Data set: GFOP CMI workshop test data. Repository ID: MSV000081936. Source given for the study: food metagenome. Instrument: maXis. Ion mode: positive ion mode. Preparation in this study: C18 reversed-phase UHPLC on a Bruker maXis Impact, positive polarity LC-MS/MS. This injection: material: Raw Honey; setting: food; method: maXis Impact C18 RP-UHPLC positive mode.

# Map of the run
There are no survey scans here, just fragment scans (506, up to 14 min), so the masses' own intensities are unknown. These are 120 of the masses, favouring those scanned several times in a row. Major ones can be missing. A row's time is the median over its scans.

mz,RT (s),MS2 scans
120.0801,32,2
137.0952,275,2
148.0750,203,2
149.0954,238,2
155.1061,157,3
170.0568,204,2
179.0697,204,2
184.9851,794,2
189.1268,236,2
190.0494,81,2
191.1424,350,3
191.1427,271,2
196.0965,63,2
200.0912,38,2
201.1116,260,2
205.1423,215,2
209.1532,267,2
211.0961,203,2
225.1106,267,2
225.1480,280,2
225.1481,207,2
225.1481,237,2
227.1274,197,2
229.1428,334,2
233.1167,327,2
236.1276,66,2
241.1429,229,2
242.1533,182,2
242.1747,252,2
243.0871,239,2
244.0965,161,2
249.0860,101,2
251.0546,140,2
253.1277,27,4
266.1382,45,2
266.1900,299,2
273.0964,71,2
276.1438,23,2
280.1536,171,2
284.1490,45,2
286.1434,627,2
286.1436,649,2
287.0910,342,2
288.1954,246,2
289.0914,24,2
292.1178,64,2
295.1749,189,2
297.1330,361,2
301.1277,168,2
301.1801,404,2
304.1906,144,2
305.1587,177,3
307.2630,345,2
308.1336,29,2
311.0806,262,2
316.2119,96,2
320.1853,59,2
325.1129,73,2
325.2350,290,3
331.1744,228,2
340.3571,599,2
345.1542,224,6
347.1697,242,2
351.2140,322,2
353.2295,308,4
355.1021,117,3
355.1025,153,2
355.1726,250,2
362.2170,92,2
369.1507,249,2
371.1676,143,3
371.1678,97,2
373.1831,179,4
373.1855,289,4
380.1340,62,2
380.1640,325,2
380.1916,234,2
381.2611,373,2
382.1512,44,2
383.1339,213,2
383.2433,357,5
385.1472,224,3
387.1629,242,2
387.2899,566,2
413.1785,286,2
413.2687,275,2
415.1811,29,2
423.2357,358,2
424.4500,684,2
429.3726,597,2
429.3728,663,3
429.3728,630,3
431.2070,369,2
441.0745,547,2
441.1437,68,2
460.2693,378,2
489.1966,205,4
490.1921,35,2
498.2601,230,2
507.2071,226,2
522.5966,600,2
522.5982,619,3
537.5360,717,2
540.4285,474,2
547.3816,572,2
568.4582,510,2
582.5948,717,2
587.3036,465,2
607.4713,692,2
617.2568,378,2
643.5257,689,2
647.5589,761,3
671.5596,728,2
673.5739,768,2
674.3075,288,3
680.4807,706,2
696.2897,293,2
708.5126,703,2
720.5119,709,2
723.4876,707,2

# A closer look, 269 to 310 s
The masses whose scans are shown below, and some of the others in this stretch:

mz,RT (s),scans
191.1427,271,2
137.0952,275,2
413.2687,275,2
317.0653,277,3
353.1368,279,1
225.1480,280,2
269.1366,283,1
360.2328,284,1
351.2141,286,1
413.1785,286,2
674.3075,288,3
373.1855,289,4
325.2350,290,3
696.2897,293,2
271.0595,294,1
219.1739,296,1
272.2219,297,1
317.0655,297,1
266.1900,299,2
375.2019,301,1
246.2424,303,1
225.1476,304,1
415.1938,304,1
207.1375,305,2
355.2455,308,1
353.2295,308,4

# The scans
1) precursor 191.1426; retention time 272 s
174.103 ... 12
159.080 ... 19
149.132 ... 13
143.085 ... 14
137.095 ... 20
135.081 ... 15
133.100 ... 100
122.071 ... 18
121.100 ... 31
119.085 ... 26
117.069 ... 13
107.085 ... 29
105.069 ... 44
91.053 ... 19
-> Ion formula C13H19O+; adduct and structure open.
Annotated peaks:
- 149.132 = C11H17+ loss of C2H2O
- 143.085 = C11H11+
- 137.095 = C9H13O+ loss of C4H6
- 135.081 = C9H11O+ loss of C4H8
- 133.100 = C10H13+ loss of C3H6O
- 121.100 = C9H13+ loss of C4H6O
- 119.085 = C9H11+ loss of C4H8O
- 117.069 = C9H9+ loss of C4H10O
- 107.085 = C8H11+ loss of C5H8O
- 105.069 = C8H9+ loss of C5H10O

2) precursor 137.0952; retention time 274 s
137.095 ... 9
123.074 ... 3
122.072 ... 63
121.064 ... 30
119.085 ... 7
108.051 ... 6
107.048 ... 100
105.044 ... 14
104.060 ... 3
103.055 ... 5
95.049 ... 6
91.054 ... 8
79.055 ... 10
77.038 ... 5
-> Ion C9H13O+, likely [M+H]+ of C9H12O; structure open.
Possible structures for C9H12O [M+H]+ (probability):
- 5% 2,4,4-trimethylcyclohexa-2,5-dien-1-one, CC1=CC(C)(C)C=CC1=O
- 5% 4,5,6-trimethylcyclohexa-2,4-dien-1-one, CC1=C(C)C(C)C(=O)C=C1
- 5% 3,4,4-trimethylcyclohexa-2,5-dien-1-one, CC1=CC(=O)C=CC1(C)C
- 4% 2,4,6-trimethylcyclohexa-2,5-dien-1-one, CC1=CC(C)C=C(C)C1=O
- 4% 3,4,5-trimethylphenol, Cc1cc(O)cc(C)c1C
- 77% none of these
Annotated peaks:
- 137.095 = C9H13O+ (precursor)
- 122.072 = C8H10O+•
- 121.064 = C8H9O+ loss of CH4
- 119.085 = C9H11+ loss of H2O
- 107.048 = C7H7O+ loss of C2H6
- 103.055 = C8H7+
- 95.049 = C6H7O+ loss of C3H6
- 91.054 = C7H7+ loss of C2H6O
- 79.055 = C6H7+ loss of C3H6O
- 77.038 = C6H5+ loss of C3H8O

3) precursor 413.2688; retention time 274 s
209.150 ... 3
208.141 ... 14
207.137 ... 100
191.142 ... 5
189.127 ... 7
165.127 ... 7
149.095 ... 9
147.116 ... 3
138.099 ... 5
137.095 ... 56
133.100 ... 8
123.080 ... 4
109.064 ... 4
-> Best ion formula, uncertain: C26H37O4+.
Annotated peaks:
- 207.137 = C13H19O2+
- 191.142 = C13H19O+
- 189.127 = C13H17O+
- 165.127 = C11H17O+
- 149.095 = C10H13O+
- 137.095 = C9H13O+
- 133.100 = C10H13+

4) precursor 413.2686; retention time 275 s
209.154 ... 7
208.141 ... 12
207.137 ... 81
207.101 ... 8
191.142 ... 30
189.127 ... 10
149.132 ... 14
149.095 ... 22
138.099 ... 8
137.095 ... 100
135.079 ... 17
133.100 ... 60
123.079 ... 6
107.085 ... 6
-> Best ion formula, uncertain: C26H37O4+.
Annotated peaks:
- 209.154 = C13H21O2+
- 207.137 = C13H19O2+
- 207.101 = C12H15O3+
- 191.142 = C13H19O+
- 189.127 = C13H17O+
- 149.132 = C11H17+
- 149.095 = C10H13O+
- 137.095 = C9H13O+
- 135.079 = C9H11O+
- 133.100 = C10H13+
- 123.079 = C8H11O+
- 107.085 = C8H11+

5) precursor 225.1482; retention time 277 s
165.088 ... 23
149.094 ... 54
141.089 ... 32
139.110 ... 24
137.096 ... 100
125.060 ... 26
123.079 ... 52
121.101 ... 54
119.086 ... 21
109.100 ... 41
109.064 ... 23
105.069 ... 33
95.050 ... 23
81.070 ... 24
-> Ion C13H21O3+, likely [M+H]+ of C13H20O3; structure open.
Annotated peaks:
- 139.110 = C9H15O+ loss of C4H6O2
- 137.096 = C9H13O+ loss of C4H8O2
- 125.060 = C7H9O2+
- 123.079 = C8H11O+
- 121.101 = C9H13+
- 119.086 = C9H11+
- 109.100 = C8H13+
- 109.064 = C7H9O+
- 105.069 = C8H9+
- 95.050 = C6H7O+
- 81.070 = C6H9+

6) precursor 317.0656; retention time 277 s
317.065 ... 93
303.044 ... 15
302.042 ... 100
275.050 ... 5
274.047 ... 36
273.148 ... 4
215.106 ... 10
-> Ion formula C16H13O7+; adduct and structure open. Likely class: Flavonoids.
Annotated peaks:
- 317.065 = C16H13O7+ (precursor)
- 302.042 = C15H10O7+•
- 274.047 = C14H10O6+•

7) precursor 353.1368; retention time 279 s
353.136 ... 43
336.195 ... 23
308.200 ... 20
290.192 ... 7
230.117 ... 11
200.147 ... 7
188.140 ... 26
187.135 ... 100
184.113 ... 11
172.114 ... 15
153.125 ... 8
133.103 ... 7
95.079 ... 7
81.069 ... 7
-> No confident formula. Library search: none.

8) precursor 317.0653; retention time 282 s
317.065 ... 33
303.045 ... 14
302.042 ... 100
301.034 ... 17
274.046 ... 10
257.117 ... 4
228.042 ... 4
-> [M+H]+ of 3-O-methylquercetin (C16H12O7); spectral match. COc1c(-c2ccc(O)c(O)c2)oc2cc(O)cc(O)c2c1=O.
Annotated peaks:
- 317.065 = C16H13O7+ (precursor)
- 302.042 = C15H10O7+•
- 301.034 = C15H9O7+ loss of CH4
- 274.046 = C14H10O6+•

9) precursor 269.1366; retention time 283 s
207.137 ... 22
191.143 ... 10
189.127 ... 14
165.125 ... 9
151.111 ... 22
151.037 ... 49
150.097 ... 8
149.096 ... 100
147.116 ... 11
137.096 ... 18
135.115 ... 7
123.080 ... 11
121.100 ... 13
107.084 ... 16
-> Neutral losses: C6H10O5 to 107.084. Low-mass fragments fit 149.096 C10H13O+, 147.116 C11H15+, 137.096 C9H13O+, 107.084 C8H11+. No confident formula. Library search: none.

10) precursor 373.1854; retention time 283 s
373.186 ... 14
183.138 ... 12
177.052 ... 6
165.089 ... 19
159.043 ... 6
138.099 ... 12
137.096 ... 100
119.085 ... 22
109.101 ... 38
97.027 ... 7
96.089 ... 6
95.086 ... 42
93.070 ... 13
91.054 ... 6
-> Best ion formula, uncertain: C18H29O8+.
Annotated peaks:
- 373.186 = C18H29O8+ (precursor)
- 183.138 = C11H19O2+
- 165.089 = C10H13O2+
- 159.043 = C10H7O2+
- 137.096 = C9H13O+
- 119.085 = C9H11+
- 109.101 = C8H13+
- 97.027 = C5H5O2+
- 95.086 = C7H11+
- 93.070 = C7H9+
- 91.054 = C7H7+

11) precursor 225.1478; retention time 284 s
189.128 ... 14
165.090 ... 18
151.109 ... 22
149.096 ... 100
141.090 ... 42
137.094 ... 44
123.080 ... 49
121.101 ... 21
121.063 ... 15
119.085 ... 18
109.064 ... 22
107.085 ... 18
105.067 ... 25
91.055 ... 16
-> Ion C13H21O3+, likely [M+H]+ of C13H20O3; structure open.
Annotated peaks:
- 165.090 = C10H13O2+ loss of C3H8O
- 149.096 = C10H13O+ loss of C3H8O2
- 141.090 = C8H13O2+ loss of C5H8O
- 123.080 = C8H11O+
- 121.101 = C9H13+
- 121.063 = C8H9O+
- 119.085 = C9H11+
- 109.064 = C7H9O+
- 107.085 = C8H11+

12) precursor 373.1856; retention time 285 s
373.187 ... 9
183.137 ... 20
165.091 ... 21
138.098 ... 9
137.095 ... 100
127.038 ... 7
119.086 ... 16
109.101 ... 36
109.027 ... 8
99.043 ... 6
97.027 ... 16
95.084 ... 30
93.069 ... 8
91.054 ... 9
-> Best ion formula, uncertain: C18H29O8+.
Annotated peaks:
- 373.187 = C18H29O8+ (precursor)
- 183.137 = C11H19O2+
- 137.095 = C9H13O+
- 127.038 = C6H7O3+
- 109.101 = C8H13+
- 109.027 = C6H5O2+
- 97.027 = C5H5O2+
- 95.084 = C7H11+
- 93.069 = C7H9+
- 91.054 = C7H7+

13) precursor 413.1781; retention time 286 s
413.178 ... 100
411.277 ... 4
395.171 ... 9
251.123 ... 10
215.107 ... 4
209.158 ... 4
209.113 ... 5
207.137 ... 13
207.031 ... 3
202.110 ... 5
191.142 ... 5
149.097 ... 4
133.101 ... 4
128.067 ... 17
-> Neutral losses: C6H10O5 to 251.123. Low-mass fragments fit 133.101 C10H13+. No confident formula. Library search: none.

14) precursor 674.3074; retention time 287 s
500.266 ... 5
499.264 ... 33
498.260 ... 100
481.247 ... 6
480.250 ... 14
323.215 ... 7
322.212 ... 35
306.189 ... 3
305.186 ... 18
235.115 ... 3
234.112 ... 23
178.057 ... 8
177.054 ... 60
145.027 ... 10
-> Tentatively N(1),N(5),N(10)-triferuloyl spermidine, COc1cc(C=CC(=O)NCCCCN(CCCNC(=O)C=Cc2ccc(O)c(OC)c2)C(=O)C=Cc2ccc(O)c(OC)c2)ccc1O (C37H43N3O9, [M+H]+).
Possible structures for C37H43N3O9 [M+H]+ (probability):
- 53% N(1),N(5),N(10)-triferuloyl spermidine, COc1cc(C=CC(=O)NCCCCN(CCCNC(=O)C=Cc2ccc(O)c(OC)c2)C(=O)C=Cc2ccc(O)c(OC)c2)ccc1O
- 4% COc1cc(C=CC(=O)C(CCCNCCCN)N(C(=O)C=Cc2ccc(O)c(OC)c2)C(=O)C=Cc2ccc(O)c(OC)c2)ccc1O
- 43% none of these
Annotated peaks:
- 481.247 = C31H33N2O3+
- 322.212 = C17H28N3O3+
- 305.186 = C17H25N2O3+
- 234.112 = C13H16NO3+
- 177.054 = C10H9O3+
- 145.027 = C9H5O2+

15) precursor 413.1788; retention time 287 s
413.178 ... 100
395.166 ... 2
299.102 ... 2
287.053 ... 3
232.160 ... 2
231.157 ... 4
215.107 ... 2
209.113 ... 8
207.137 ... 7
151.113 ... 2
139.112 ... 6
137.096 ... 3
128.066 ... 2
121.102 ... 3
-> Neutral losses: H2O to 395.166. Low-mass fragments fit 139.112 C9H15O+, 137.096 C9H13O+. No confident formula. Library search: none.

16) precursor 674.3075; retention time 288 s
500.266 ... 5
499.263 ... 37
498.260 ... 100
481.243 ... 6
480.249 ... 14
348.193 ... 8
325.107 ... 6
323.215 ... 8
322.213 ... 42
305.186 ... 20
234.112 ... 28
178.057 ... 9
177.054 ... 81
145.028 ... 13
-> Tentatively N(1),N(5),N(10)-triferuloyl spermidine, COc1cc(C=CC(=O)NCCCCN(CCCNC(=O)C=Cc2ccc(O)c(OC)c2)C(=O)C=Cc2ccc(O)c(OC)c2)ccc1O (C37H43N3O9, [M+H]+).
Possible structures for C37H43N3O9 [M+H]+ (probability):
- 53% N(1),N(5),N(10)-triferuloyl spermidine, COc1cc(C=CC(=O)NCCCCN(CCCNC(=O)C=Cc2ccc(O)c(OC)c2)C(=O)C=Cc2ccc(O)c(OC)c2)ccc1O
- 4% COc1cc(C=CC(=O)C(CCCNCCCN)N(C(=O)C=Cc2ccc(O)c(OC)c2)C(=O)C=Cc2ccc(O)c(OC)c2)ccc1O
- 43% none of these
Annotated peaks:
- 481.243 = C25H37O9+
- 348.193 = C23H26NO2+
- 325.107 = C19H17O5+
- 305.186 = C17H25N2O3+
- 234.112 = C13H16NO3+
- 177.054 = C10H9O3+
- 145.028 = C9H5O2+

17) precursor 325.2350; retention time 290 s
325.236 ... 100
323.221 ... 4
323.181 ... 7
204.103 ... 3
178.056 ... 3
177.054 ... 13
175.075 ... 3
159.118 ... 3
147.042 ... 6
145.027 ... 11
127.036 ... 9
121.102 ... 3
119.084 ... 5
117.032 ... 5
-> Low-mass fragments fit 119.084 C9H11+. No confident formula. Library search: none.

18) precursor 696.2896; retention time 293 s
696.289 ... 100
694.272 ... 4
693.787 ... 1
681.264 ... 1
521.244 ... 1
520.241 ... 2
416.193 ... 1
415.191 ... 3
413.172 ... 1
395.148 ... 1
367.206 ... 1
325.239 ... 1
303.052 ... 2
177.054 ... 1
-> Ion C37H43N3NaO9+, likely [M+Na]+ of C37H43N3O9; structure open. Likely class: Cinnamic acids and derivatives. This ion alone may not settle the call.
Annotated peaks:
- 696.289 = C37H43N3NaO9+ (precursor)
- 681.264 = C36H40N3NaO9+•
- 325.239 = C22H31NO+•
- 177.054 = C10H9O3+

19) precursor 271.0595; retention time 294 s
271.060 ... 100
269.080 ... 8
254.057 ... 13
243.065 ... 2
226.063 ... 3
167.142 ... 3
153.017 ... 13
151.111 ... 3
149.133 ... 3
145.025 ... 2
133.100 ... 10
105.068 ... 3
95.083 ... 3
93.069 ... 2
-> Ion formula C15H11O5+; adduct and structure open.

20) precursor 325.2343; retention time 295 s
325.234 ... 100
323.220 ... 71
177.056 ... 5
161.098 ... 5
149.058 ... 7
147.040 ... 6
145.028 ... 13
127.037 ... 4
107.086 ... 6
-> Low-mass fragments fit 107.086 C8H11+. Ranked ion formulas (unconfirmed): C17H34NaO4+ 0.09. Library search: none.

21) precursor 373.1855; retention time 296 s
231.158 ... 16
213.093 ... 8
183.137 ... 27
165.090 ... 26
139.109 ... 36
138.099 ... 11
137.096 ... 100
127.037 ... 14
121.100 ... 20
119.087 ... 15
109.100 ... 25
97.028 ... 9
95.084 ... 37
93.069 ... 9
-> Best ion formula, uncertain: C18H29O8+.
Annotated peaks:
- 231.158 = C12H23O4+
- 183.137 = C11H19O2+
- 165.090 = C10H13O2+
- 137.096 = C9H13O+
- 127.037 = C6H7O3+
- 121.100 = C9H13+
- 109.100 = C8H13+
- 97.028 = C5H5O2+
- 95.084 = C7H11+
- 93.069 = C7H9+

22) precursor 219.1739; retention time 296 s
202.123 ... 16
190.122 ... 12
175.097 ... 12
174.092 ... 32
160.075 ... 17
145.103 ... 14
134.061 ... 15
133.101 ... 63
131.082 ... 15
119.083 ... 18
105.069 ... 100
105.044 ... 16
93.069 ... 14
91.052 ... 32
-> Ion formula C15H23O+; adduct and structure open.

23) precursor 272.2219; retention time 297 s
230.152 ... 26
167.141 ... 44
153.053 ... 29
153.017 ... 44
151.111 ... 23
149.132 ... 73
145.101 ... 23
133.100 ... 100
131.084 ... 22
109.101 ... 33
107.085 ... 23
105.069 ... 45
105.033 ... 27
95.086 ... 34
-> Ion formula C15H30NO3+; adduct and structure open.
Annotated peaks:
- 149.132 = C11H17+
- 145.101 = C11H13+
- 133.100 = C10H13+
- 131.084 = C10H11+
- 109.101 = C8H13+
- 107.085 = C8H11+
- 105.069 = C8H9+
- 105.033 = C7H5O+

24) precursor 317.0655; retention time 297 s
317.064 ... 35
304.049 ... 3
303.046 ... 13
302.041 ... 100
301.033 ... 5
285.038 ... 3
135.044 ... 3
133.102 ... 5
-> 3-O-methylquercetin, C16H12O7, [M+H]+, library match (level 2). SMILES c1(OC)c(-c2ccc(O)c(O)c2)oc2cc(O)cc(O)c2c1=O The isomer 6-Methoxyluteolin (COc1c(O)cc2oc(-c3ccc(O)c(O)c3)cc(=O)c2c1O) fits about as well.
Annotated peaks:
- 317.064 = C16H13O7+ (precursor)
- 302.041 = C15H10O7+•
- 301.033 = C15H9O7+ loss of CH4

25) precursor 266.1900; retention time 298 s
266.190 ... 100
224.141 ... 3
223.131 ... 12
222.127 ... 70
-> Best ion formula, uncertain: C19H24N+.
Possible structures for C19H23N [M+H]+ (probability):
- 16% N,N-diethyl-6,8-dimethyl-9H-fluoren-3-amine, CCN(CC)c1ccc2c(c1)-c1cc(C)cc(C)c1C2
- 84% none of these
Annotated peaks:
- 266.190 = C19H24N+ (precursor)
- 222.127 = C16H16N+ loss of C3H8

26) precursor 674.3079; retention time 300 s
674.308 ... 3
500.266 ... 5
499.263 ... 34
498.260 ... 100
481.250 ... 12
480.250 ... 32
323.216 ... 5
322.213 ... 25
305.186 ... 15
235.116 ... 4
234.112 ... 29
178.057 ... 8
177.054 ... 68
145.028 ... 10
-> Tentatively N(1),N(5),N(10)-triferuloyl spermidine, COc1cc(C=CC(=O)NCCCCN(CCCNC(=O)C=Cc2ccc(O)c(OC)c2)C(=O)C=Cc2ccc(O)c(OC)c2)ccc1O (C37H43N3O9, [M+H]+). Likely class: Cinnamic acids and derivatives.
Possible structures for C37H43N3O9 [M+H]+ (probability):
- 54% N(1),N(5),N(10)-triferuloyl spermidine, COc1cc(C=CC(=O)NCCCCN(CCCNC(=O)C=Cc2ccc(O)c(OC)c2)C(=O)C=Cc2ccc(O)c(OC)c2)ccc1O
- 4% COc1cc(C=CC(=O)C(CCCNCCCN)N(C(=O)C=Cc2ccc(O)c(OC)c2)C(=O)C=Cc2ccc(O)c(OC)c2)ccc1O
- 42% none of these
Annotated peaks:
- 674.308 = C37H44N3O9+ (precursor)
- 305.186 = C17H25N2O3+
- 234.112 = C13H16NO3+
- 177.054 = C10H9O3+
- 145.028 = C9H5O2+

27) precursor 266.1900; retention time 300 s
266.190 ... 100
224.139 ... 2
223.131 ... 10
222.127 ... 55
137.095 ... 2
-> Best ion formula, uncertain: C19H24N+.
Possible structures for C19H23N [M+H]+ (probability):
- 16% N,N-diethyl-6,8-dimethyl-9H-fluoren-3-amine, CCN(CC)c1ccc2c(c1)-c1cc(C)cc(C)c1C2
- 84% none of these
Annotated peaks:
- 266.190 = C19H24N+ (precursor)
- 222.127 = C16H16N+ loss of C3H8

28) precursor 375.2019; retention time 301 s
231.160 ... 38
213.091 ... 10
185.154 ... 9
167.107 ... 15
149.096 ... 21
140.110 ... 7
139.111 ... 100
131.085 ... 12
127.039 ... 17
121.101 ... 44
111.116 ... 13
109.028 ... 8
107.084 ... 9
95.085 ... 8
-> Low-mass fragments fit 167.107 C10H15O2+, 149.096 C10H13O+, 139.111 C9H15O+, 131.085 C10H11+, 127.039 C6H7O3+, 121.101 C9H13+, 111.116 C8H15+, 107.084 C8H11+, 95.085 C7H11+. Ranked ion formulas (unconfirmed): C19H27N4O4+ 0.25. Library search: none.

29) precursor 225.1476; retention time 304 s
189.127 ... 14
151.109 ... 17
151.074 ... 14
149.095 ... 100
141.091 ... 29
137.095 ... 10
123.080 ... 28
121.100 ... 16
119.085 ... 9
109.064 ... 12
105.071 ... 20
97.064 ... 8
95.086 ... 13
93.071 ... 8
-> Ion C13H21O3+, likely [M+H]+ of C13H20O3; structure open.
Annotated peaks:
- 189.127 = C13H17O+ loss of 2 H2O
- 151.074 = C9H11O2+ loss of C4H10O
- 149.095 = C10H13O+ loss of C3H8O2
- 141.091 = C8H13O2+ loss of C5H8O
- 137.095 = C9H13O+ loss of C4H8O2
- 123.080 = C8H11O+
- 121.100 = C9H13+
- 119.085 = C9H11+
- 109.064 = C7H9O+
- 97.064 = C6H9O+

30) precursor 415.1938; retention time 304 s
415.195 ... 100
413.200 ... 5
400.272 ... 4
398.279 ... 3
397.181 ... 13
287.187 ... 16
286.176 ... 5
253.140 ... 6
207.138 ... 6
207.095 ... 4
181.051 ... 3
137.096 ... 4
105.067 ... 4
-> Neutral losses: H2O to 397.181, C6H10O5 to 253.140. Low-mass fragments fit 137.096 C9H13O+. No confident formula. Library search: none.

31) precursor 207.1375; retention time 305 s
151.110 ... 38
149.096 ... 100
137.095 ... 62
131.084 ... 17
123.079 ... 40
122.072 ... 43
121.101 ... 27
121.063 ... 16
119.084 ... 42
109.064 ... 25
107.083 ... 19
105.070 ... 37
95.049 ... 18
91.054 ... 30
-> Ion C13H19O2+, likely [M+H]+ of C13H18O2; structure open.
Annotated peaks:
- 151.110 = C10H15O+ loss of C3H4O
- 149.096 = C10H13O+ loss of C3H6O
- 137.095 = C9H13O+ loss of C4H6O
- 131.084 = C10H11+ loss of C3H8O2
- 123.079 = C8H11O+ loss of C5H8O
- 122.072 = C8H10O+•
- 121.101 = C9H13+ loss of C4H6O2
- 121.063 = C8H9O+ loss of C5H10O
- 119.084 = C9H11+ loss of C4H8O2
- 109.064 = C7H9O+ loss of C6H10O
- 105.070 = C8H9+
- 95.049 = C6H7O+
- 91.054 = C7H7+

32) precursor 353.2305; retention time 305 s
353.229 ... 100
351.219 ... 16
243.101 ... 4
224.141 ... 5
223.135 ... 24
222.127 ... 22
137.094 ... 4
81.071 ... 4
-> Best ion formula, uncertain: C18H34NaO5+. This ion alone may not settle the call.

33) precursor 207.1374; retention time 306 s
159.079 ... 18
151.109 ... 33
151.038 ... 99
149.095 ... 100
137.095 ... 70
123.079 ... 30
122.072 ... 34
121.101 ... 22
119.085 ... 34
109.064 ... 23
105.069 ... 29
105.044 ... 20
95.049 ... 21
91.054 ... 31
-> Ion formula C13H19O2+; adduct and structure open.
Annotated peaks:
- 159.079 = C11H11O+
- 149.095 = C10H13O+ loss of C3H6O
- 137.095 = C9H13O+ loss of C4H6O
- 123.079 = C8H11O+ loss of C5H8O
- 122.072 = C8H10O+•
- 121.101 = C9H13+ loss of C4H6O2
- 119.085 = C9H11+ loss of C4H8O2
- 109.064 = C7H9O+ loss of C6H10O
- 105.069 = C8H9+
- 95.049 = C6H7O+
- 91.054 = C7H7+

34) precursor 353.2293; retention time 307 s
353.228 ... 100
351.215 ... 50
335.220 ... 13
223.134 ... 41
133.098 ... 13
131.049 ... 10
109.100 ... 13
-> Best ion formula, uncertain: C18H34NaO5+. This ion alone may not settle the call.

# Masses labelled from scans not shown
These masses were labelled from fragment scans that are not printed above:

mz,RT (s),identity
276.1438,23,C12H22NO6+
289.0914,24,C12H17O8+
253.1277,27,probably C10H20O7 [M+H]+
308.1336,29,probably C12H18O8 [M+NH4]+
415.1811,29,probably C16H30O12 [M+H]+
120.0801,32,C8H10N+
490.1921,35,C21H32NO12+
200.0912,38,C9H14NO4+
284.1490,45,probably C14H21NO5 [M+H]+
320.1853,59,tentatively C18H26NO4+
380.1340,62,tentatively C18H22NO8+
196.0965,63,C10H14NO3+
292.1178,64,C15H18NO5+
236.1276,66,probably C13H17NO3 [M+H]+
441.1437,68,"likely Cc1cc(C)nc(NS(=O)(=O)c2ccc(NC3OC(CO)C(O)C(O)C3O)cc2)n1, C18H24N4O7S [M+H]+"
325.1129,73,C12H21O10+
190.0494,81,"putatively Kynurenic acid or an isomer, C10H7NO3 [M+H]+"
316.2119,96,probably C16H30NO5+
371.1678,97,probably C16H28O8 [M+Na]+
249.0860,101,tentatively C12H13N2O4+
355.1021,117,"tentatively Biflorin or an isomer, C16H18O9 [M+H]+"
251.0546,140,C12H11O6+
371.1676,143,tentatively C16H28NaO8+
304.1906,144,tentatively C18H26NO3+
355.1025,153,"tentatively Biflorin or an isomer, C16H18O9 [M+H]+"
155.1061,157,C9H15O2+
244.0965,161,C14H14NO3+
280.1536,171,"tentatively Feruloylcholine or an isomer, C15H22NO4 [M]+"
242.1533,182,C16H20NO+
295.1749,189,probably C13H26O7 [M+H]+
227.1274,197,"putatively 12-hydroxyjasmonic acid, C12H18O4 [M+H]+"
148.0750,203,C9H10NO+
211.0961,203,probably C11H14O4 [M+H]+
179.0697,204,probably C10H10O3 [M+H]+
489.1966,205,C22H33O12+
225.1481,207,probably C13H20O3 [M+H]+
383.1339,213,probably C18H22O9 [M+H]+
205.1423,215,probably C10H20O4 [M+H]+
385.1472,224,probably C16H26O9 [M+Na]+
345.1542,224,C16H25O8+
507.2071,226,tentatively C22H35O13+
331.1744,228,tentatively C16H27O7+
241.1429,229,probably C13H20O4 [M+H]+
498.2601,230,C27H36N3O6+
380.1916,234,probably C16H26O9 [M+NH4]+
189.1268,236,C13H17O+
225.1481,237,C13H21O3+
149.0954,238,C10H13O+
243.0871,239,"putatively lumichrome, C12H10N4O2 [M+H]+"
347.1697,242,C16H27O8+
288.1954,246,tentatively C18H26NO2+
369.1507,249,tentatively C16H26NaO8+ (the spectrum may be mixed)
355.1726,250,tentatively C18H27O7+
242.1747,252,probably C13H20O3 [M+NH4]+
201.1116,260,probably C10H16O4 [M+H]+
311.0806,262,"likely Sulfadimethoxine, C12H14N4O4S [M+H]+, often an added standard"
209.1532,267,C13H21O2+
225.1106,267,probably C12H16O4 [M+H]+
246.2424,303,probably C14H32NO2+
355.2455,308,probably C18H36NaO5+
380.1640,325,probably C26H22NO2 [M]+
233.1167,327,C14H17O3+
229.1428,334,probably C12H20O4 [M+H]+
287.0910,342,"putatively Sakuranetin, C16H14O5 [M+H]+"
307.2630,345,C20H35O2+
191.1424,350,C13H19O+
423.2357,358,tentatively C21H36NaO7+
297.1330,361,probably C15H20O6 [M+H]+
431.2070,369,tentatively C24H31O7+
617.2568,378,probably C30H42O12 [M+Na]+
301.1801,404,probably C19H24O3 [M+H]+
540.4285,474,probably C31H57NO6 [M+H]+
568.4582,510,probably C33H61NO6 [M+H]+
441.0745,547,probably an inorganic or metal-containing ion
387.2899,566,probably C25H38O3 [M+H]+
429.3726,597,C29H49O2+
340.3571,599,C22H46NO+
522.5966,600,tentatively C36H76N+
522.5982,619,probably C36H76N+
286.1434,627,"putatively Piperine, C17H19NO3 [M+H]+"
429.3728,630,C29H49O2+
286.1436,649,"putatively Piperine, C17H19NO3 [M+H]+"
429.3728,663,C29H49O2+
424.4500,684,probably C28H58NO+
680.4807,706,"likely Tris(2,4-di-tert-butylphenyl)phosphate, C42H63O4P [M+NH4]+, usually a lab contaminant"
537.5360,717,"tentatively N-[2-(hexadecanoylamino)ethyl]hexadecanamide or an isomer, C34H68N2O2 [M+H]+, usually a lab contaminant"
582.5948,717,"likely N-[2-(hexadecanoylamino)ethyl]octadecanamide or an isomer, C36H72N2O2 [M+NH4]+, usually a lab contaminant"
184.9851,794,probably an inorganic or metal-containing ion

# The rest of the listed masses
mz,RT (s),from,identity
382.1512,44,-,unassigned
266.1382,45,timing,probably [M+H-H2O]+ of the molecule that gives 284.1490 (C14H21NO5)
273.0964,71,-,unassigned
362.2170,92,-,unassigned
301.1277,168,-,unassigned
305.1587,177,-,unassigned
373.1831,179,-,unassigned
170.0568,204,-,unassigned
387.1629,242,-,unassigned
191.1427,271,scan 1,C13H19O+
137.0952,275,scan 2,probably C9H12O [M+H]+
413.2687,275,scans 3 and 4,tentatively C26H37O4+
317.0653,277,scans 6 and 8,"putatively 3-O-methylquercetin, C16H12O7 [M+H]+"
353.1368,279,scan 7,unassigned
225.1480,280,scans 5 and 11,probably C13H20O3 [M+H]+
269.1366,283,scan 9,unassigned
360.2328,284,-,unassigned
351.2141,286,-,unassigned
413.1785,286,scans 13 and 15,unassigned
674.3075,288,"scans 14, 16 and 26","tentatively N(1),N(5),N(10)-triferuloyl spermidine, C37H43N3O9 [M+H]+"
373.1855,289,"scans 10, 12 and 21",tentatively C18H29O8+
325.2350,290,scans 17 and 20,unassigned
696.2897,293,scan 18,probably C37H43N3O9 [M+Na]+
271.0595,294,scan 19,probably C15H11O5+
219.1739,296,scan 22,probably C15H23O+
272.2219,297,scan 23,C15H30NO3+
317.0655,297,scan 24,"putatively 3-O-methylquercetin or an isomer, C16H12O7 [M+H]+"
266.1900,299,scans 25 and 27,tentatively C19H24N+
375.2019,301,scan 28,unassigned
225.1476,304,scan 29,probably C13H20O3 [M+H]+
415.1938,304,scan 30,unassigned
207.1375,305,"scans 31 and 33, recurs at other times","probably C13H18O2 [M+H]+ (perhaps background, or a peak's tail)"
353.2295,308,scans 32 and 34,tentatively C18H34NaO5+
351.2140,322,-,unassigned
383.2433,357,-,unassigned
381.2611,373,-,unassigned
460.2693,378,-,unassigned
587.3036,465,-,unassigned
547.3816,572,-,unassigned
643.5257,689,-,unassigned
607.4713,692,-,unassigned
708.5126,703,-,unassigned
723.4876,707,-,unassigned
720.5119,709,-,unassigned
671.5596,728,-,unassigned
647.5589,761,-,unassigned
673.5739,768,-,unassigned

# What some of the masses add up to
- At 45 s, 2 masses probably come from one molecule, C14H21NO5: 284.1490 [M+H]+ and 266.1382 [M+H-H2O]+.